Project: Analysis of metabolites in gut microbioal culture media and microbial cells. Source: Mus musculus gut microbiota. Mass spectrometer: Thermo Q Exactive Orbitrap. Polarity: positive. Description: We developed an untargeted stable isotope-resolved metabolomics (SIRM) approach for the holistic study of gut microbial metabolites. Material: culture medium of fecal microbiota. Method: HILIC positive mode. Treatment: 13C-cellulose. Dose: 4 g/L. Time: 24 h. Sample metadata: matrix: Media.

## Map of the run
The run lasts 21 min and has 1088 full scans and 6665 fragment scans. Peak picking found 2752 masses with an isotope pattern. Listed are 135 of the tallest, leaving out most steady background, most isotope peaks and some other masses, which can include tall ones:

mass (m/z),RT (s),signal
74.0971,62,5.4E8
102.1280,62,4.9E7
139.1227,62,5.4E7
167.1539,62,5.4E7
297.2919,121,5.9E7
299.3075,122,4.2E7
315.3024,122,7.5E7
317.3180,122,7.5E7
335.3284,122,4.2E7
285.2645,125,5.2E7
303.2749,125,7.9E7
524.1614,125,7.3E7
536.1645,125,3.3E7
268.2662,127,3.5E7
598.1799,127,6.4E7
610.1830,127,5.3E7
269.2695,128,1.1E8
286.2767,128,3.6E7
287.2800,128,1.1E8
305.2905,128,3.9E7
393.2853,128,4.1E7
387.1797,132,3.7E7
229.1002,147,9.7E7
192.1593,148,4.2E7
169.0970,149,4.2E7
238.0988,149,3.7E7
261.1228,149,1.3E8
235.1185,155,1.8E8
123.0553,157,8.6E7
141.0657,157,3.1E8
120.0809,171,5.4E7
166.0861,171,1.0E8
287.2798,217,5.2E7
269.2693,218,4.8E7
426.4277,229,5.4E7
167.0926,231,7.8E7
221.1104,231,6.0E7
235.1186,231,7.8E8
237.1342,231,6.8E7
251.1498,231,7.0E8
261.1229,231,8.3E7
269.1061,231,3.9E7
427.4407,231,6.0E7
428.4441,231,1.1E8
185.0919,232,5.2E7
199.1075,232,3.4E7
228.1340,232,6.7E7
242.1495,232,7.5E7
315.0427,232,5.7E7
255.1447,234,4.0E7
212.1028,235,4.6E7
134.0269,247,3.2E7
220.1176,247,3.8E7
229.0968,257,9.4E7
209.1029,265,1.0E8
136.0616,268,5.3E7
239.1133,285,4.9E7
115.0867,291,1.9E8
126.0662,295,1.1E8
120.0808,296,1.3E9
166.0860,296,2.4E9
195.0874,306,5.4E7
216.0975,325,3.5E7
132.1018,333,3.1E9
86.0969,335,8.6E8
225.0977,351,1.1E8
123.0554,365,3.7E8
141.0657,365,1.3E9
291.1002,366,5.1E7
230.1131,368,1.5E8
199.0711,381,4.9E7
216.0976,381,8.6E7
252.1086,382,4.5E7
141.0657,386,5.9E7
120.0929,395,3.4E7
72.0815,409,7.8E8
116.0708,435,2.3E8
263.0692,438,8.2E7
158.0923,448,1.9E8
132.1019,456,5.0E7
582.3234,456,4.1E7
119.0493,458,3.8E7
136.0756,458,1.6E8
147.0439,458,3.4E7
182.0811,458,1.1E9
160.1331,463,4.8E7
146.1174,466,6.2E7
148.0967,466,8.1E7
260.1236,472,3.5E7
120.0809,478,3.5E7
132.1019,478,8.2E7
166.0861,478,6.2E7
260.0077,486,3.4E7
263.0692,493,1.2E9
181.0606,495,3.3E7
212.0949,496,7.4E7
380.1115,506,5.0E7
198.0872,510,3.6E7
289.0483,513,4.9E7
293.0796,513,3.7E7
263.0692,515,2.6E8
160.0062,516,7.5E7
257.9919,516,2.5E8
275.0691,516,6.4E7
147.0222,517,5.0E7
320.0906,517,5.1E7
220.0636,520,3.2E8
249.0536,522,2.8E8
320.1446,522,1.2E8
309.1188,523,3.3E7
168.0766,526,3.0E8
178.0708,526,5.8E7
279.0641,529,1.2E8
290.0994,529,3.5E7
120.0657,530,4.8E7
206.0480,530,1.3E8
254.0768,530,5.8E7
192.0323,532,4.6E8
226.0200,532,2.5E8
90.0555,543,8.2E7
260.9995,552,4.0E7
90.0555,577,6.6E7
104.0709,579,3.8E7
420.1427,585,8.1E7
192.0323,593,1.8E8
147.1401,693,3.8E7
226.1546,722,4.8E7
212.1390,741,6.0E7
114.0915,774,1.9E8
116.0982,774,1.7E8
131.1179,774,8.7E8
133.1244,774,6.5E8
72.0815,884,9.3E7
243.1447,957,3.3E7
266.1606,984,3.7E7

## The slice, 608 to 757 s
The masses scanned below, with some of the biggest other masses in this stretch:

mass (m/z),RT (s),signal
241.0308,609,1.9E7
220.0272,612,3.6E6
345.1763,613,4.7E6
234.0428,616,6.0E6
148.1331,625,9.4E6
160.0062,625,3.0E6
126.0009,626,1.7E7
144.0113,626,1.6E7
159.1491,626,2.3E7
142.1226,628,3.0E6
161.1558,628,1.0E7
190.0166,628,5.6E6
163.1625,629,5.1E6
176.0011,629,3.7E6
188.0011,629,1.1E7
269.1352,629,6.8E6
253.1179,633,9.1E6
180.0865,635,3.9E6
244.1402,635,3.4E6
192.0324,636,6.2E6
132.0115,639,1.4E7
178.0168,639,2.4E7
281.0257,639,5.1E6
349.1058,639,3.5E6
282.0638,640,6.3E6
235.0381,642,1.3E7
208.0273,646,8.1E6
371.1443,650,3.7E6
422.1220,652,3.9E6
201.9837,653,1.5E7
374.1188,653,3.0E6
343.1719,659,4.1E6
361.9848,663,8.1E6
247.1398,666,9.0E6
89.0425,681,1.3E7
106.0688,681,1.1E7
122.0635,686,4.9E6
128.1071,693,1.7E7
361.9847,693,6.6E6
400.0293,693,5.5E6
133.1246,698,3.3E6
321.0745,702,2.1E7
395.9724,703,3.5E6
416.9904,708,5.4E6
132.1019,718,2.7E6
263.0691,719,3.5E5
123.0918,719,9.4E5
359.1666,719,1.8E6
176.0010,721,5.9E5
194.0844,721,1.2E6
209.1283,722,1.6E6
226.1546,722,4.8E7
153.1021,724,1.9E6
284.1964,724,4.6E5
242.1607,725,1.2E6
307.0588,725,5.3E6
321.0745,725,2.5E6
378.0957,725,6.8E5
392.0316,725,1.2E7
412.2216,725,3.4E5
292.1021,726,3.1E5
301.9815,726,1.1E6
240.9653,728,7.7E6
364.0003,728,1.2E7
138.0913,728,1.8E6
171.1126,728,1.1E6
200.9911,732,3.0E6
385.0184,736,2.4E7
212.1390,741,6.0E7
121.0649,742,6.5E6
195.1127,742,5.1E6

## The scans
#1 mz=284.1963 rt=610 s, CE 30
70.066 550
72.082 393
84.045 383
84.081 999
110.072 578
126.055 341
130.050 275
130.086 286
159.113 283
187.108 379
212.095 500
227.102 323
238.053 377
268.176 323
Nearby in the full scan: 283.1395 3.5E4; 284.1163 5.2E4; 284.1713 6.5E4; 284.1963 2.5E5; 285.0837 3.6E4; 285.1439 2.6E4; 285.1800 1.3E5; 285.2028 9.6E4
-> Ion formula probably C14H26N3O3+. This spectrum alone may not be enough to confirm it. Estimated probability 0.67.
Assigned peaks:
  187.108: C8H15N2O3+ (C6H11N lost)
  159.113: C7H15N2O2+
  130.086: C6H12NO2+
  130.050: C5H8NO3+
  126.055: C6H8NO2+
  110.072: C5H8N3+
  84.081: C5H10N+
  84.045: C4H6NO+
  72.082: C4H10N+
  70.066: C4H8N+

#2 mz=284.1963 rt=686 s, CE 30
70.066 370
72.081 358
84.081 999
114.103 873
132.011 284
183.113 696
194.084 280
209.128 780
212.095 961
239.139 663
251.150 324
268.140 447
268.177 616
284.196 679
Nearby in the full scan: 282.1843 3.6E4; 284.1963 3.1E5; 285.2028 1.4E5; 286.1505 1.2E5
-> Ion formula probably C14H26N3O3+. This spectrum alone may not be enough to confirm it. Estimated probability 0.66.
Assigned peaks:
  284.196: C14H26N3O3+ precursor
  239.139: C12H19N2O3+ (C2H7N lost)
  209.128: C11H17N2O2+ (C3H9NO lost)
  183.113: C9H15N2O2+
  114.103: C5H12N3+
  84.081: C5H10N+
  72.081: C4H10N+
  70.066: C4H8N+

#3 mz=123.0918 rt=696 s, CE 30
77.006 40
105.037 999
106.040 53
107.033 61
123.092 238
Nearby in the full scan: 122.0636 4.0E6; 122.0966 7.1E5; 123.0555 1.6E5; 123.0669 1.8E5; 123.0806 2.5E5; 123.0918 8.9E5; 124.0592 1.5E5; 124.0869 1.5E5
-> Ion formula probably C7H11N2+. Possibly formed in the source. Much of the strong signal is not assigned to this ion.

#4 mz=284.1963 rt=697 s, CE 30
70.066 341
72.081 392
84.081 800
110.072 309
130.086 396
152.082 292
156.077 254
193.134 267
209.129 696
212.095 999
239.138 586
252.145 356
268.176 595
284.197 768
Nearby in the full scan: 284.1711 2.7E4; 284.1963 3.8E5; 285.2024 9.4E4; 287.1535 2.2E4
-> Ion formula probably C14H26N3O3+. This spectrum alone may not be enough to confirm it. Estimated probability 0.83.
Assigned peaks:
  284.197: C14H26N3O3+ precursor
  239.138: C12H19N2O3+ (C2H7N lost)
  209.129: C11H17N2O2+ (C3H9NO lost)
  193.134: C11H17N2O+ (C3H9NO2 lost)
  156.077: C6H10N3O2+
  152.082: C7H10N3O+
  130.086: C6H12NO2+
  110.072: C5H8N3+
  84.081: C5H10N+
  72.081: C4H10N+
  70.066: C4H8N+

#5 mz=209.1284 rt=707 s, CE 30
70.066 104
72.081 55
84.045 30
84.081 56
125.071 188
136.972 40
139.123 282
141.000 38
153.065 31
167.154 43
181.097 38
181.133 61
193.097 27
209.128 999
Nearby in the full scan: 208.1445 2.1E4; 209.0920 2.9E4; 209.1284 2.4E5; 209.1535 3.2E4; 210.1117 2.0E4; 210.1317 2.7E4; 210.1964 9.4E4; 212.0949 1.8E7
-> Composition C11H17N2O2+; not identified further. Estimated probability 0.99.
Assigned peaks:
  209.128: C11H17N2O2+ precursor
  193.097: C10H13N2O2+ (CH4 lost)
  181.133: C10H17N2O+ (CO lost)
  181.097: C9H13N2O2+ (C2H4 lost)
  153.065: C7H9N2O2+ (C4H8 lost)
  139.123: C8H15N2+ (C3H2O2 lost)
  125.071: C6H9N2O+ (C5H8O lost)
  84.081: C5H10N+
  84.045: C4H6NO+
  72.081: C4H10N+
  70.066: C4H8N+

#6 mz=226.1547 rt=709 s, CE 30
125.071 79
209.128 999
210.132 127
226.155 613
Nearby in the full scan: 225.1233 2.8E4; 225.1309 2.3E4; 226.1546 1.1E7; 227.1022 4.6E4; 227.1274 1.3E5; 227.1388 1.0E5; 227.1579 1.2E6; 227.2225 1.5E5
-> C11H20N3O2+; most likely C11H19N3O2 as [M+H]+. No structure assigned. Estimated probability 0.98.
Chance of each structure for C11H19N3O2 [M+H]+:
  40% NCCCCC1NC(=O)C2CCCN2C1=O
  60% something else
Assigned peaks:
  226.155: C11H20N3O2+ precursor
  209.128: C11H17N2O2+ (NH3 lost)
  125.071: C6H9N2O+

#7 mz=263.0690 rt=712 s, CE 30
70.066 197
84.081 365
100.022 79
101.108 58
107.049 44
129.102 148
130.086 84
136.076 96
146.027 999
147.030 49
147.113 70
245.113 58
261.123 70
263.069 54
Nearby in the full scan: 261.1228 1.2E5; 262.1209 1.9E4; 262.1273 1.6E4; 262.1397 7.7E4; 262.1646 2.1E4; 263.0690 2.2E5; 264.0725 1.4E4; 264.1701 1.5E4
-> C9H15N2O5S+; most likely C9H14N2O5S as [M+H]+. No structure assigned. Estimated probability 0.83. Likely class: Carboxylic acids and derivatives.
Assigned peaks:
  263.069: C9H15N2O5S+ precursor
  147.113: C6H15N2O2+
  146.027: C5H8NO2S+
  136.076: C8H10NO+
  130.086: C6H12NO2+
  129.102: C6H13N2O+
  107.049: C7H7O+
  101.108: C5H13N2+
  100.022: C4H6NS+
  84.081: C5H10N+
  70.066: C4H8N+

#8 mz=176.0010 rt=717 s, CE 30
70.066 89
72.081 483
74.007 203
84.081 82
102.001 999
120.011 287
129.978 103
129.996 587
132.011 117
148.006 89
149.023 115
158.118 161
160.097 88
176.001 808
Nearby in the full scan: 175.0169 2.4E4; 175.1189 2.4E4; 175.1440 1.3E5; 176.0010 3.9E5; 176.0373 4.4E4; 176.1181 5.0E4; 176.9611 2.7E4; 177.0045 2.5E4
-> C5H6NO4S+; most likely C5H5NO4S as [M+H]+. No structure assigned. Estimated probability 0.84.
Assigned peaks:
  176.001: C5H6NO4S+ precursor
  148.006: C4H6NO3S+ (CO lost)
  132.011: C4H6NO2S+ (CO2 lost)
  129.996: C4H4NO2S+ (CH2O2 lost)
  120.011: C3H6NO2S+ (C2O2 lost)
  102.001: C3H4NOS+ (C2H2O3 lost)
  74.007: C2H4NS+

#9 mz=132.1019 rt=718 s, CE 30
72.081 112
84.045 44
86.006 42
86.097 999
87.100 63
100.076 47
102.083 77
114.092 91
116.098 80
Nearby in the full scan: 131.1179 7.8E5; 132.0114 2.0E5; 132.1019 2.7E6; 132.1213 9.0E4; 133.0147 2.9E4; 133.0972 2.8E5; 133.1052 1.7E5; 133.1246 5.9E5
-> C6H14NO2+; most likely C6H13NO2 as [M+H]+. No structure assigned. Estimated probability 0.99. Likely class: Carboxylic acids and derivatives.
Chance of each structure for C6H13NO2 [M+H]+:
  29% Leucine, CC(C)CC(N)C(=O)O
  10% Isoleucine, CCC(C)C(N)C(=O)O
  61% something else
Assigned peaks:
  114.092: C6H12NO+ (H2O lost)
  100.076: C5H10NO+ (CH4O lost)
  86.097: C5H12N+ (CH2O2 lost)
  84.045: C4H6NO+
  72.081: C4H10N+ (C2H4O2 lost)

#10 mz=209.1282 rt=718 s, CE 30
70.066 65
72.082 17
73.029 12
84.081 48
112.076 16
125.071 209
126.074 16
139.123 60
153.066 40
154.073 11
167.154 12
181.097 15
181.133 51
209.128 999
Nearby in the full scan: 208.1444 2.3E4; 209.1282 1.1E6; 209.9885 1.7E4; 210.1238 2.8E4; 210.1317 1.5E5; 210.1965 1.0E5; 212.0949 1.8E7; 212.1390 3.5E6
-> Elutes with scan 6, and the two masses fit one molecule, C11H19N3O2, as [M+H]+ there and [M+H-NH3]+ here. The ion is then C11H17N2O2+.
Assigned peaks:
  209.128: C11H17N2O2+ precursor
  181.133: C10H17N2O+ (CO lost)
  181.097: C9H13N2O2+ (C2H4 lost)
  153.066: C7H9N2O2+ (C4H8 lost)
  139.123: C8H15N2+ (C3H2O2 lost)
  125.071: C6H9N2O+ (C5H8O lost)
  112.076: C6H10NO+ (C5H7NO lost)
  84.081: C5H10N+
  73.029: C3H5O2+
  72.082: C4H10N+
  70.066: C4H8N+

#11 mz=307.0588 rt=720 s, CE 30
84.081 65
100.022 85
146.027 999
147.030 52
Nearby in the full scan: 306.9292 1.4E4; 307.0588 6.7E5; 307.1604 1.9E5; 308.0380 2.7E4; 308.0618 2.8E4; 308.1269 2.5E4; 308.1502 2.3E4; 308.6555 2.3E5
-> C10H15N2O7S+; most likely C10H14N2O7S as [M+H]+. No structure assigned. Estimated probability 0.96.
Chance of each structure for C10H14N2O7S [M+H]+:
  9% O=C(O)CC(NC(=O)C1CSCC(C(=O)O)N1)C(=O)O (in silico)
  8% CC1(C(=O)NC(CC(=O)O)C(=O)O)NC(C(=O)O)CS1 (in silico)
  83% something else
Assigned peaks:
  146.027: C5H8NO2S+
  100.022: C4H6NS+
  84.081: C5H10N+

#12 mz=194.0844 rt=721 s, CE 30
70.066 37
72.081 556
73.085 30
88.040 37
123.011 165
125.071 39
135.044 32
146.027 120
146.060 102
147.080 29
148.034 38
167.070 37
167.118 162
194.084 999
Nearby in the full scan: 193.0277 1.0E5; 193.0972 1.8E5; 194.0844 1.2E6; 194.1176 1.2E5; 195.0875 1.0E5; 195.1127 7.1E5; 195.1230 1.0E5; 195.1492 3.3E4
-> Composition C7H16NO3S+; not identified further. Estimated probability 0.95.
Chance of each structure:
  15% C=C[N+](C)(C)CCCS(=O)(=O)O as [M]+ (in silico)
  8% 3-[2-hydroxypropyl(methyl)amino]propane-1-sulfonic acid, CC(O)CN(C)CCCS(=O)(=O)O as [M+H-H2O]+
  6% C[N+](C)(CCO)CCCS(=O)(=O)[O-] as [M+H-H2O]+
  71% something else
Assigned peaks:
  194.084: C7H16NO3S+ precursor
  146.027: C5H8NO2S+
  123.011: C3H7O3S+ (C4H9N lost)
  88.040: C3H6NO2+
  72.081: C4H10N+
  70.066: C4H8N+

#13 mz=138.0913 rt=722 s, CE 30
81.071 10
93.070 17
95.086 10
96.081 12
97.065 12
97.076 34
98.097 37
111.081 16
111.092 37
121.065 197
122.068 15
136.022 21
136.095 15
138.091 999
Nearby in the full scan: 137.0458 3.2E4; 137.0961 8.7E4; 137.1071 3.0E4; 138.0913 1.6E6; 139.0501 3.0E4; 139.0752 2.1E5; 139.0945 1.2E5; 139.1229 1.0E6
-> Composition C8H12NO+; not identified further. Estimated probability 1.00.
Assigned peaks:
  138.091: C8H12NO+ precursor
  121.065: C8H9O+ (NH3 lost)
  111.081: C7H11O+ (HCN lost)
  97.065: C6H9O+ (C2H3N lost)
  96.081: C6H10N+ (C2H2O lost)
  95.086: C7H11+ (HNCO lost)
  93.070: C7H9+ (CH3NO lost)
  81.071: C6H9+ (C2H3NO lost)

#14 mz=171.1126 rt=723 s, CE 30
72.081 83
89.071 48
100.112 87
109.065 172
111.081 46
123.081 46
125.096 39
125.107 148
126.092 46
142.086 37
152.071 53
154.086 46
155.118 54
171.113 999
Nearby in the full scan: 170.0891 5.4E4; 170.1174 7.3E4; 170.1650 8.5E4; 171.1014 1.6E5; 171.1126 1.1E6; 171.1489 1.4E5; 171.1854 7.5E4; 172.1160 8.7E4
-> C8H15N2O2+; most likely C8H14N2O2 as [M+H]+. No structure assigned. Estimated probability 0.85.
Chance of each structure for C8H14N2O2 [M+H]+:
  16% 2-methyl-5-propan-2-yl-2,5-dihydropyrazine-3,6-diol, CC1N=C(O)C(C(C)C)N=C1O
  3% 1,5-diazecane-2,6-dione, O=C1CCCCNC(=O)CCN1
  81% something else
Assigned peaks:
  171.113: C8H15N2O2+ precursor
  154.086: C8H12NO2+ (NH3 lost)
  142.086: C7H12NO2+ (CH3N lost)
  126.092: C7H12NO+ (CH3NO lost)
  125.107: C7H13N2+ (CH2O2 lost)
  111.081: C7H11O+ (CH4N2O lost)
  109.065: C7H9O+ (CH6N2O lost)
  100.112: C6H14N+ (C2HNO2 lost)
  89.071: C3H9N2O+ (C5H6O lost)
  72.081: C4H10N+ (C4H5NO2 lost)

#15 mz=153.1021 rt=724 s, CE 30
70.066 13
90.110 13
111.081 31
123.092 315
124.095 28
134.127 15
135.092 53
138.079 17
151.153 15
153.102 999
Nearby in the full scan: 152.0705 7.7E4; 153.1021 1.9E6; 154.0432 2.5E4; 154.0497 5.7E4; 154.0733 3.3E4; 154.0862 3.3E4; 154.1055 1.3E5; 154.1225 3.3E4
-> C8H13N2O+; most likely C8H12N2O as [M+H]+. No structure assigned. Estimated probability 0.78.
Assigned peaks:
  153.102: C8H13N2O+ precursor
  135.092: C8H11N2+ (H2O lost)
  123.092: C7H11N2+ (CH2O lost)
  111.081: C7H11O+ (CH2N2 lost)
  70.066: C4H8N+ (C4H5NO lost)

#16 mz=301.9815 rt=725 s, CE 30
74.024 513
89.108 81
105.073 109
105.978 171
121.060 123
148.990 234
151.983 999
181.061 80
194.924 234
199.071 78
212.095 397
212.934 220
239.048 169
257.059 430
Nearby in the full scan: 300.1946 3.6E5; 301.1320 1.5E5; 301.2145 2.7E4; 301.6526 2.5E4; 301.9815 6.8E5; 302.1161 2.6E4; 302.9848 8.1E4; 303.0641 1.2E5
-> Fragments with one fitting formula: 89.108 C4H13N2+, 74.024 C2H4NO2+.

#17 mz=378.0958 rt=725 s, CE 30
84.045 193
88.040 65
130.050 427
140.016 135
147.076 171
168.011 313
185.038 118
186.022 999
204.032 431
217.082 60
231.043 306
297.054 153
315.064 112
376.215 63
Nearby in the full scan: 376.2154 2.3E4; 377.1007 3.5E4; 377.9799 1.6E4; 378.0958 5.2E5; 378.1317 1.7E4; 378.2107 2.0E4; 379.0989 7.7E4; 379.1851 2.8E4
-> C13H20N3O8S+; most likely C13H19N3O8S as [M+H]+. No structure assigned. Estimated probability 0.93.
Assigned peaks:
  315.064: C12H15N2O6S+ (CH5NO2 lost)
  297.054: C12H13N2O5S+
  231.043: C8H11N2O4S+
  217.082: C8H13N2O5+
  204.032: C7H10NO4S+
  186.022: C7H8NO3S+
  185.038: C7H9N2O2S+
  168.011: C7H6NO2S+
  147.076: C5H11N2O3+
  140.016: C6H6NOS+
  130.050: C5H8NO3+
  88.040: C3H6NO2+
  84.045: C4H6NO+

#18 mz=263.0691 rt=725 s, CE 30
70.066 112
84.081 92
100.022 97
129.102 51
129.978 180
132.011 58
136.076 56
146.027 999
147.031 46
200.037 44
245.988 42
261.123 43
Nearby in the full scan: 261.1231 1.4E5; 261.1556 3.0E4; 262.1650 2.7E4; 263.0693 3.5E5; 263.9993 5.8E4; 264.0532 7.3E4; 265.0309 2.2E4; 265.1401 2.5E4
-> C9H15N2O5S+; most likely C9H14N2O5S as [M+H]+. No structure assigned. Estimated probability 0.83.
Assigned peaks:
  200.037: C8H10NO3S+ (CH5NO2 lost)
  146.027: C5H8NO2S+
  136.076: C8H10NO+
  132.011: C4H6NO2S+
  129.978: C3NO5+
  129.102: C6H13N2O+
  100.022: C4H6NS+
  84.081: C5H10N+
  70.066: C4H8N+

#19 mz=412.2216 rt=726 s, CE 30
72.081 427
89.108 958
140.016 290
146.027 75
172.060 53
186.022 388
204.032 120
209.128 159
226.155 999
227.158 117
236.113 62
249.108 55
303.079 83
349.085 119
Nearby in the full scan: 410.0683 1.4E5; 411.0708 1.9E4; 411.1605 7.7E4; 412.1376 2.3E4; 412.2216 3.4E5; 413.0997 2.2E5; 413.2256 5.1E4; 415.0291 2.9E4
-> Fragments with one fitting formula: 89.108 C4H13N2+, 72.081 C4H10N+.

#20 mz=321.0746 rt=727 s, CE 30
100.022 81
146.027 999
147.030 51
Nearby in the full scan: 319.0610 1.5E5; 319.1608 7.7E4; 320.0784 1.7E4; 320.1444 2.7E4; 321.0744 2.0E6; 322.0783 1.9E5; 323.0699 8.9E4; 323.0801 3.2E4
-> C11H17N2O7S+; most likely C11H16N2O7S as [M+H]+. No structure assigned. Estimated probability 0.98.
Chance of each structure for C11H16N2O7S [M+H]+:
  11% CC1(C(=O)NC(CCC(=O)O)C(=O)O)NC(C(=O)O)CS1 (in silico)
  6% O=C(O)CCC(NC(=O)C1CSCC(C(=O)O)N1)C(=O)O (in silico)
  83% something else
Assigned peaks:
  146.027: C5H8NO2S+
  100.022: C4H6NS+

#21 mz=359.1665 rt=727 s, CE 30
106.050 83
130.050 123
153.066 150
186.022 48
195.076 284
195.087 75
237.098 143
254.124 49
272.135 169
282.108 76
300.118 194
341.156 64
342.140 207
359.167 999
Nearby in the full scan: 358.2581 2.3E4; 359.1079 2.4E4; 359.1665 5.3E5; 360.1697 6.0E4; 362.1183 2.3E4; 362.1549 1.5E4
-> C13H23N6O6+; most likely C13H22N6O6 as [M+H]+. No structure assigned. Estimated probability 0.93. Likely class: Carboxylic acids and derivatives.
Chance of each structure for C13H22N6O6 [M+H]+:
  12% NC(N)=NCCCC1NC(=O)C(CC(=O)NC(CO)C(=O)O)NC1=O (in silico)
  88% something else
Assigned peaks:
  359.167: C13H23N6O6+ precursor
  342.140: C13H20N5O6+ (NH3 lost)
  341.156: C13H21N6O5+ (H2O lost)
  300.118: C12H18N3O6+ (CH5N3 lost)
  282.108: C10H14N6O4+•
  272.135: C10H18N5O4+ (C3H5NO2 lost)
  254.124: C10H16N5O3+
  237.098: C10H13N4O3+
  195.076: C9H11N2O3+
  153.066: C7H9N2O2+
  130.050: C5H8NO3+
  106.050: C3H8NO3+

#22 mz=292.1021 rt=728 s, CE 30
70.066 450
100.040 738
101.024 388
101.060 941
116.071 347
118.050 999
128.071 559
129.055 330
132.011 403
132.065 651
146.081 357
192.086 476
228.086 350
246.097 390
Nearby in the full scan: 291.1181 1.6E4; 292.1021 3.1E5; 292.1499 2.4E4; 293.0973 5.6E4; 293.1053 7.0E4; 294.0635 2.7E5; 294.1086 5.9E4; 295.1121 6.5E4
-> Ion formula probably C11H18NO8+. Estimated probability 0.84.
Assigned peaks:
  246.097: C10H16NO6+ (CH2O2 lost)
  228.086: C10H14NO5+ (CH2O2 + H2O lost)
  192.086: C7H14NO5+
  146.081: C6H12NO3+
  132.065: C5H10NO3+
  129.055: C6H9O3+
  128.071: C6H10NO2+
  118.050: C4H8NO3+
  116.071: C5H10NO2+
  101.060: C5H9O2+
  101.024: C4H5O3+
  100.040: C4H6NO2+
  70.066: C4H8N+

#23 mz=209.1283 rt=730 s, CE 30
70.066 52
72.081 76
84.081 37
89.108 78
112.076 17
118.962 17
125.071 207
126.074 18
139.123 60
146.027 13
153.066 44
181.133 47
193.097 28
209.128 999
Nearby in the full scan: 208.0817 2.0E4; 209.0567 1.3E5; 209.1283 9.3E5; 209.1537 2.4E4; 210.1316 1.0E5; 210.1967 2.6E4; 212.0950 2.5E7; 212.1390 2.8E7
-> This mass peaks at the same time as that of scan 6, and together they fit one molecule, C11H19N3O2, as [M+H]+ there and [M+H-NH3]+ here. So this ion is probably C11H17N2O2+.
Assigned peaks:
  209.128: C11H17N2O2+ precursor
  193.097: C10H13N2O2+ (CH4 lost)
  181.133: C10H17N2O+ (CO lost)
  153.066: C7H9N2O2+ (C4H8 lost)
  139.123: C8H15N2+ (C3H2O2 lost)
  125.071: C6H9N2O+ (C5H8O lost)
  112.076: C6H10NO+ (C5H7NO lost)
  89.108: C4H13N2+
  84.081: C5H10N+
  72.081: C4H10N+
  70.066: C4H8N+

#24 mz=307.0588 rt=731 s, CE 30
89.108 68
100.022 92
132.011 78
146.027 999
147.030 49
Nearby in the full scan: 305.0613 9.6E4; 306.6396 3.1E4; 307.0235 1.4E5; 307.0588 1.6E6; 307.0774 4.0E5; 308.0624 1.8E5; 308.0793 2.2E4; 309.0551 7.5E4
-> C10H15N2O7S+; most likely C10H14N2O7S as [M+H]+. No structure assigned. Estimated probability 0.96. Likely class: Carboxylic acids and derivatives.
Chance of each structure for C10H14N2O7S [M+H]+:
  9% O=C(O)CC(NC(=O)C1CSCC(C(=O)O)N1)C(=O)O (in silico)
  8% CC1(C(=O)NC(CC(=O)O)C(=O)O)NC(C(=O)O)CS1 (in silico)
  83% something else
Assigned peaks:
  146.027: C5H8NO2S+
  132.011: C4H6NO2S+
  100.022: C4H6NS+

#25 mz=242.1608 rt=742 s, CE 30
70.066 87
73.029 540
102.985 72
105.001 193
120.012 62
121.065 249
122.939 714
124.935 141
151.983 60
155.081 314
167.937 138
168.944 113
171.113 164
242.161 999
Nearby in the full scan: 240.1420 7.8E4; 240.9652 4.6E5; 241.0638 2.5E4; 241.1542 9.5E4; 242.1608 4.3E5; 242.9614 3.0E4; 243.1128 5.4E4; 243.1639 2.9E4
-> Fragments with one fitting formula: 155.081 C7H11N2O2+.

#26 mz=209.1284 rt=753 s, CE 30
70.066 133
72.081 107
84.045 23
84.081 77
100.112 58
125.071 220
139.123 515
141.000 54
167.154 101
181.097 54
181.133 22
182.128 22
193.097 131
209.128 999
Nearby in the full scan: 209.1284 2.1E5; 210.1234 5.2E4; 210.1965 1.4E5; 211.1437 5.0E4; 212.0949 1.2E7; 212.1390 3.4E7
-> This mass peaks at the same time as that of scan 6, and the two masses fit one molecule, C11H19N3O2, as [M+H]+ there and [M+H-NH3]+ here. The ion is then C11H17N2O2+.
Assigned peaks:
  209.128: C11H17N2O2+ precursor
  193.097: C10H13N2O2+ (CH4 lost)
  181.133: C10H17N2O+ (CO lost)
  181.097: C9H13N2O2+ (C2H4 lost)
  139.123: C8H15N2+ (C3H2O2 lost)
  125.071: C6H9N2O+ (C5H8O lost)
  100.112: C6H14N+
  84.081: C5H10N+
  84.045: C4H6NO+
  72.081: C4H10N+
  70.066: C4H8N+

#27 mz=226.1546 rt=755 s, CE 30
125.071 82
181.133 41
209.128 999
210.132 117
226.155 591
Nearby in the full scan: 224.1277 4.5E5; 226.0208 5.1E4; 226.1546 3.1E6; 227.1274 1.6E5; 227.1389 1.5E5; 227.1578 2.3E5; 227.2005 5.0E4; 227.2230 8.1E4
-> C11H20N3O2+; most likely C11H19N3O2 as [M+H]+. No structure assigned. Estimated probability 0.97. Likely class: Carboxylic acids and derivatives.
Chance of each structure for C11H19N3O2 [M+H]+:
  40% NCCCCC1NC(=O)C2CCCN2C1=O
  60% something else
Assigned peaks:
  226.155: C11H20N3O2+ precursor
  209.128: C11H17N2O2+ (NH3 lost)
  181.133: C10H17N2O+ (CH3NO lost)
  125.071: C6H9N2O+

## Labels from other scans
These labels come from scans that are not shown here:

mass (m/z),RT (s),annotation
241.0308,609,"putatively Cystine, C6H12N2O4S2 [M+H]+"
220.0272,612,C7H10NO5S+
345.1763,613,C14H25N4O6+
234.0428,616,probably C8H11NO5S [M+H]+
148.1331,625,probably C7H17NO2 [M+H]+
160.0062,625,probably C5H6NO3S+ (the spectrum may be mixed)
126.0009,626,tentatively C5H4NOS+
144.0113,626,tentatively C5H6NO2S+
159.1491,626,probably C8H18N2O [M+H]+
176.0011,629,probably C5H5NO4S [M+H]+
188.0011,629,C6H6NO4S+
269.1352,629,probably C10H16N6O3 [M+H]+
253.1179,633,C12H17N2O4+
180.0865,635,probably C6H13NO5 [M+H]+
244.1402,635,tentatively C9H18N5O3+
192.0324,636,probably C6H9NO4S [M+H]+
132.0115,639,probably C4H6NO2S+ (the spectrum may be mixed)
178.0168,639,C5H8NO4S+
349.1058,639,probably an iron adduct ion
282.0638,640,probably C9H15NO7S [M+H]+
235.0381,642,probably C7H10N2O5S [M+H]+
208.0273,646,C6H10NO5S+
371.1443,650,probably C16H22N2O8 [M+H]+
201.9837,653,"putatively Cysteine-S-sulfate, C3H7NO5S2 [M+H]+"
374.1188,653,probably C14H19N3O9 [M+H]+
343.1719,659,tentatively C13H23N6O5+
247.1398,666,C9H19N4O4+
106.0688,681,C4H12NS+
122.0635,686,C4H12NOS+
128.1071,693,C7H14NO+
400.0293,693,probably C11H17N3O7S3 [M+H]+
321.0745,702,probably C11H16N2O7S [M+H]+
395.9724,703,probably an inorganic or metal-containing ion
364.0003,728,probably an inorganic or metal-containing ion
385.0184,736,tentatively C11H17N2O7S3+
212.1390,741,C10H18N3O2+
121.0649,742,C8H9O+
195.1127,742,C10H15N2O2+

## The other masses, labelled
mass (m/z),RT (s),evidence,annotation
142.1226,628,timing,probably [M+H-NH3]+ of the molecule that gives 159.1491 (C8H18N2O)
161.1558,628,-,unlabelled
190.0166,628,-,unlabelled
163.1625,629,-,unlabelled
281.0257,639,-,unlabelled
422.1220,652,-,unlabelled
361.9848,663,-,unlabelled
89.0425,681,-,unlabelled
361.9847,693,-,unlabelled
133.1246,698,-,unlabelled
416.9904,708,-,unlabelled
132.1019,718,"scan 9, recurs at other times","probably C6H13NO2 [M+H]+ (perhaps background, or a peak's tail)"
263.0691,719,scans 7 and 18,probably C9H14N2O5S [M+H]+
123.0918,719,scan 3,tentatively C7H11N2+ (the spectrum may be mixed)
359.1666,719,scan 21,probably C13H22N6O6 [M+H]+
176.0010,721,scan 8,probably C5H5NO4S [M+H]+
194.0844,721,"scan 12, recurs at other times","C7H16NO3S+ (perhaps background, or a peak's tail)"
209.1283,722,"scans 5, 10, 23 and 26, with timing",probably [M+H-NH3]+ of the molecule that gives 226.1546 (C11H19N3O2)
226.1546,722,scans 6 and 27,probably C11H19N3O2 [M+H]+
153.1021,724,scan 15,probably C8H12N2O [M+H]+
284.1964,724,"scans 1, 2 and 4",tentatively C14H26N3O3+
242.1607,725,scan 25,unlabelled
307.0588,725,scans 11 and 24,probably C10H14N2O7S [M+H]+
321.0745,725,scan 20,probably C11H16N2O7S [M+H]+
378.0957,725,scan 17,probably C13H19N3O8S [M+H]+
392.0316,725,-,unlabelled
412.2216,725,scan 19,unlabelled
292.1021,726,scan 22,tentatively C11H18NO8+
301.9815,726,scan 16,unlabelled
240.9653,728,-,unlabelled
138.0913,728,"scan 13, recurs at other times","C8H12NO+ (perhaps background, or a peak's tail)"
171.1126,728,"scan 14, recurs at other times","probably C8H14N2O2 [M+H]+ (perhaps background, or a peak's tail)"
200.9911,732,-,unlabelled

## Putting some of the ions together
- At 626 s, 2 masses probably come from one molecule, C8H18N2O: 159.1491 [M+H]+ and 142.1226 [M+H-NH3]+.
- At 722 s, 2 masses probably come from one molecule, C11H19N3O2: 226.1546 [M+H]+ and 209.1283 [M+H-NH3]+.